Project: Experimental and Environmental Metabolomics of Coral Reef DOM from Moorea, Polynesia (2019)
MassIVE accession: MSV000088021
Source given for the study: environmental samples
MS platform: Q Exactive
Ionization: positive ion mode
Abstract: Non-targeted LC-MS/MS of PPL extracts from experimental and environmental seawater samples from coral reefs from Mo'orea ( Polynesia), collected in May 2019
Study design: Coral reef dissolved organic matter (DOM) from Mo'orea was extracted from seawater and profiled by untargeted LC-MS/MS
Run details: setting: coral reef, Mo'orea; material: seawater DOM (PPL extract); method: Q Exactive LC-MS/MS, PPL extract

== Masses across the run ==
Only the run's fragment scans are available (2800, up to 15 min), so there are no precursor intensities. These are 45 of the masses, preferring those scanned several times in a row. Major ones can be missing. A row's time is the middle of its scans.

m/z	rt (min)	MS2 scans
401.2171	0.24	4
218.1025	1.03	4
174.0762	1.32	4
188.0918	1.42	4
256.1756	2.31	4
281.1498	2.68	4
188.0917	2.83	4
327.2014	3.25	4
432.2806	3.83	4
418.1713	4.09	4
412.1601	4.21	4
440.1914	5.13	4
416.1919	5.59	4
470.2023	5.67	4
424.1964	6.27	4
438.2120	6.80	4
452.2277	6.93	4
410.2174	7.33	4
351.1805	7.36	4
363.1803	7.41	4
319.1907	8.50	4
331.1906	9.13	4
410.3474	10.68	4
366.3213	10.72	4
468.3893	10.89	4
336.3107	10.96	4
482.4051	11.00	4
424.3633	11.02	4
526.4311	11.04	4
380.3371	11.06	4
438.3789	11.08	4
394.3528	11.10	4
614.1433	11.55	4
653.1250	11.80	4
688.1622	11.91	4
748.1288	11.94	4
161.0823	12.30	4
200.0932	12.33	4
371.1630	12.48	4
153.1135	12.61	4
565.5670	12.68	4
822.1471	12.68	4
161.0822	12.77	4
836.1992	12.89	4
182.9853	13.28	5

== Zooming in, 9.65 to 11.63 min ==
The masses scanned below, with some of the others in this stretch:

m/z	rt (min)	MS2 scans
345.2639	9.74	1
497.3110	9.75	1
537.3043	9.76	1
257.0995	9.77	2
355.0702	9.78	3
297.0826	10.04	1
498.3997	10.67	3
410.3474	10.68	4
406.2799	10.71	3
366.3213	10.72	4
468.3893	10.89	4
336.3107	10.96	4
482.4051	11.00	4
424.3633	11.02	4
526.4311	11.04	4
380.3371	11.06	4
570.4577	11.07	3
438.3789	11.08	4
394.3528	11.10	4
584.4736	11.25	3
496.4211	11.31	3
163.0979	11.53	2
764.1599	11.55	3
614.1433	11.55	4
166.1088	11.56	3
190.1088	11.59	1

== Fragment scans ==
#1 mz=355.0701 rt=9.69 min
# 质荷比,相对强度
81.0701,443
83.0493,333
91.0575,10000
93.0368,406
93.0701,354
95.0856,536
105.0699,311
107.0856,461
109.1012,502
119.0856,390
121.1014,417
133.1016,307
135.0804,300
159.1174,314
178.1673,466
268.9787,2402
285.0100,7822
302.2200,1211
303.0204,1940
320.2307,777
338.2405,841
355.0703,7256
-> Low-mass fragments fit 109.1012 C8H13+, 95.0856 C7H11+.

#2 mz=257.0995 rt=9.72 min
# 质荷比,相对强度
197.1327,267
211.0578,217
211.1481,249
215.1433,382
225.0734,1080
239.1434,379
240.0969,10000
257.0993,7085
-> C16H17OS+; most likely C16H16OS as [M+H]+. No structure assigned. Confidence 0.89.
Assigned peaks: 257.0993 C16H17OS+ (precursor); 240.0969 C16H16S+•; 225.0734 C15H13S+ (CH4O lost)
Structure candidates for C16H16OS [M+H]+, most likely first: 3-ethyl-8-methyl-6H-benzo[c]thiochromene 5-oxide, CCc1ccc2c(c1)S(=O)Cc1cc(C)ccc1-2 (4%); 2,9,9-trimethylthioxanthene 10-oxide, Cc1ccc2c(c1)C(C)(C)c1ccccc1S2=O (3%); CCc1ccc2c(c1)S(=O)c1cc(CC)ccc1-2 (in silico) (3%); none of these (90%)

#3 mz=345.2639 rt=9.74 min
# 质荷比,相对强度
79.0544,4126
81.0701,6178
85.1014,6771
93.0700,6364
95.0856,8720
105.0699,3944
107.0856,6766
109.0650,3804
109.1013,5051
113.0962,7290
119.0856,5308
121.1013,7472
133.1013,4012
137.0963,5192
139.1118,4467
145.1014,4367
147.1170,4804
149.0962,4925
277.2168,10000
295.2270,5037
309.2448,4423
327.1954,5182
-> A weak lead: FA 18:1;O3 methyl ester, C19H36O5, [M+H]+. Confidence 0.52.
Assigned peaks: 295.2270 C18H31O3+; 277.2168 C18H29O2+; 149.0962 C10H13O+; 147.1170 C11H15+; 145.1014 C11H13+; 139.1118 C9H15O+; 137.0963 C9H13O+; 133.1013 C10H13+; 121.1013 C9H13+; 119.0856 C9H11+; 113.0962 C7H13O+; 109.1013 C8H13+; 109.0650 C7H9O+; 107.0856 C8H11+; 105.0699 C8H9+; 95.0856 C7H11+; 93.0700 C7H9+; 85.1014 C6H13+; 81.0701 C6H9+; 79.0544 C6H7+

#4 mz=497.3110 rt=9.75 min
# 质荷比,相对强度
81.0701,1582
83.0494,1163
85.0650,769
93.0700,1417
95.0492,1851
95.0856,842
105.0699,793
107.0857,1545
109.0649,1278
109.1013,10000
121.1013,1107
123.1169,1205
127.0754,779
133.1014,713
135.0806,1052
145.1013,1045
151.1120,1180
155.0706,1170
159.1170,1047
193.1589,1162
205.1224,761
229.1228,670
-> C27H45O8+; most likely C27H44O8 as [M+H]+. No structure assigned. Confidence 0.85.
Assigned peaks: 229.1228 C15H17O2+; 205.1224 C13H17O2+; 193.1589 C13H21O+; 159.1170 C12H15+; 155.0706 C8H11O3+; 151.1120 C10H15O+; 145.1013 C11H13+; 135.0806 C9H11O+; 133.1014 C10H13+; 127.0754 C7H11O2+; 123.1169 C9H15+; 121.1013 C9H13+; 109.1013 C8H13+; 109.0649 C7H9O+; 107.0857 C8H11+; 105.0699 C8H9+; 95.0856 C7H11+; 95.0492 C6H7O+; 93.0700 C7H9+; 85.0650 C5H9O+; 83.0494 C5H7O+; 81.0701 C6H9+

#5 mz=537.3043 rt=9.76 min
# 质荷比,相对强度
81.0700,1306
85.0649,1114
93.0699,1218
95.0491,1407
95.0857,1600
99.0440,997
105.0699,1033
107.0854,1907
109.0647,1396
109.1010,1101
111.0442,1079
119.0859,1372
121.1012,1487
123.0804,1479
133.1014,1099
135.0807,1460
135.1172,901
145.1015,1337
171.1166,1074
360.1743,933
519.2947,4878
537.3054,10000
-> C27H46NaO9+; most likely C27H46O9 as [M+Na]+. No structure assigned. This scan alone may not settle the call. Confidence 0.86.
Assigned peaks: 537.3054 C27H46NaO9+ (precursor); 519.2947 C27H44NaO8+ (H2O lost); 171.1166 C13H15+; 145.1015 C11H13+; 135.1172 C10H15+; 135.0807 C9H11O+; 133.1014 C10H13+; 123.0804 C8H11O+; 121.1012 C9H13+; 119.0859 C9H11+; 111.0442 C6H7O2+; 109.1010 C8H13+; 109.0647 C7H9O+; 107.0854 C8H11+; 105.0699 C8H9+; 99.0440 C5H7O2+; 95.0857 C7H11+; 95.0491 C6H7O+; 93.0699 C7H9+; 85.0649 C5H9O+; 81.0700 C6H9+

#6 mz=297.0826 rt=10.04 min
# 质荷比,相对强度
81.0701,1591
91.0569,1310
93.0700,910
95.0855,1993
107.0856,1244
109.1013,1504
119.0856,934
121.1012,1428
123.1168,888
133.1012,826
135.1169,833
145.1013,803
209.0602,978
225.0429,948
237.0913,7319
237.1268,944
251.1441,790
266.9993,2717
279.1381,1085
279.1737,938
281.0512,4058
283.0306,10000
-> Low-mass fragments fit 95.0855 C7H11+, 93.0700 C7H9+, 81.0701 C6H9+.

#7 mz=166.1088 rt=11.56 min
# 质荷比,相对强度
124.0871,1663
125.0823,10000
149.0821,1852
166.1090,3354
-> Composition C7H12N5+; not identified further. Confidence 1.00.
Assigned peaks: 166.1090 C7H12N5+ (precursor); 149.0821 C7H9N4+ (NH3 lost); 125.0823 C5H9N4+ (C2H3N lost); 124.0871 C6H10N3+ (CH2N2 lost)

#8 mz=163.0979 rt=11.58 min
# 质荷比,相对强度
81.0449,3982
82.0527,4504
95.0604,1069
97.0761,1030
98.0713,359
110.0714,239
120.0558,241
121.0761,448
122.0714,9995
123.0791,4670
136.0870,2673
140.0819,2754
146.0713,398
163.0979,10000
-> Composition C8H11N4+; not identified further. Confidence 1.00.
Assigned peaks: 163.0979 C8H11N4+ (precursor); 136.0870 C7H10N3+ (HCN lost); 123.0791 C6H9N3+•; 122.0714 C6H8N3+ (C2H3N lost); 121.0761 C7H9N2+ (CH2N2 lost); 97.0761 C5H9N2+ (C3H2N2 lost); 95.0604 C5H7N2+ (C3H4N2 lost); 81.0449 C4H5N2+ (C4H6N2 lost)

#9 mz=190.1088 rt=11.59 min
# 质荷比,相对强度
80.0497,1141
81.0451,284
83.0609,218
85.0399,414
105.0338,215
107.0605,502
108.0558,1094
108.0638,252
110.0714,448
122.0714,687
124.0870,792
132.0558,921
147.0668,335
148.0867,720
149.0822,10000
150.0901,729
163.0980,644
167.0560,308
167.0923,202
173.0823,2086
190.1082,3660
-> Composition C9H12N5+; not identified further. Confidence 0.99.
Assigned peaks: 190.1082 C9H12N5+ (precursor); 173.0823 C9H9N4+ (NH3 lost); 163.0980 C8H11N4+ (HCN lost); 149.0822 C7H9N4+ (C2H3N lost); 148.0867 C8H10N3+ (CH2N2 lost); 132.0558 C7H6N3+ (C2H6N2 lost); 124.0870 C6H10N3+ (C3H2N2 lost); 122.0714 C6H8N3+ (C3H4N2 lost); 110.0714 C5H8N3+ (C4H4N2 lost); 108.0558 C5H6N3+ (C4H6N2 lost); 107.0605 C6H7N2+ (C3H5N3 lost); 80.0497 C5H6N+

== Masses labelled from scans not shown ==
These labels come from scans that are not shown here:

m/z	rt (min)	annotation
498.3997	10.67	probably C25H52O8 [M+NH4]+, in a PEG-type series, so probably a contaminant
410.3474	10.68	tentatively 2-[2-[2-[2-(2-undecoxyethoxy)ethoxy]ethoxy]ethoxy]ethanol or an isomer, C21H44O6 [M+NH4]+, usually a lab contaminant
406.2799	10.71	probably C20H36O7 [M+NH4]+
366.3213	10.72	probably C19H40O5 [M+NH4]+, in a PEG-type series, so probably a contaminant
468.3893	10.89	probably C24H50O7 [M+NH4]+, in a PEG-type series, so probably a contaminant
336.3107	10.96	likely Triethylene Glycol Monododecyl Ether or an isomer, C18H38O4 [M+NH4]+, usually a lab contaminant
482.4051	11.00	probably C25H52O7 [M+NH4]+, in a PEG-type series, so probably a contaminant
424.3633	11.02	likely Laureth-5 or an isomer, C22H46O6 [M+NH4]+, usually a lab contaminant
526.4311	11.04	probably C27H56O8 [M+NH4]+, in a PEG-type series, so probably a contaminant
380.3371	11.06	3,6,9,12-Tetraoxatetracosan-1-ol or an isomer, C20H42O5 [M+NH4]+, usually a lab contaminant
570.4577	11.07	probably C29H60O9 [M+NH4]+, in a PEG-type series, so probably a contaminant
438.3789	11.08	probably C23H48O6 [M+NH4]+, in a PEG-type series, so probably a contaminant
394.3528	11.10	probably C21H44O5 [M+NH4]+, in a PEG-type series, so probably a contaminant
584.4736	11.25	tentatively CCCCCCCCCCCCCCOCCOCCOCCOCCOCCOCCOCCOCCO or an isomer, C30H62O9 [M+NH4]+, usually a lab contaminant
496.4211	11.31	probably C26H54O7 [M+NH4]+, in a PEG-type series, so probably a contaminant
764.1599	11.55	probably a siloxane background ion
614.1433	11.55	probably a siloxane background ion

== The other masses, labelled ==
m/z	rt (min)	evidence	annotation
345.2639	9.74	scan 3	tentatively FA 18:1;O3 methyl ester, C19H36O5 [M+H]+
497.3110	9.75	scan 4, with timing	probably [M+H-H2O]+ of the molecule that gives 537.3043 (C27H46O9)
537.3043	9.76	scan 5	probably C27H46O9 [M+Na]+
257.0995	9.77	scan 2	probably C16H16OS [M+H]+
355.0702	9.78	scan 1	not assigned
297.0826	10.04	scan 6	not assigned
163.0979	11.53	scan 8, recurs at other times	C8H11N4+ (perhaps background, or a peak's tail)
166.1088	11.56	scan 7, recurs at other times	C7H12N5+ (perhaps background, or a peak's tail)
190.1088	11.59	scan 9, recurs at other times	C9H12N5+ (perhaps background, or a peak's tail)

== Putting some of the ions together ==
- At 9.76 min, 2 masses probably come from one molecule, C27H46O9: 537.3043 [M+Na]+ and 497.3110 [M+H-H2O]+.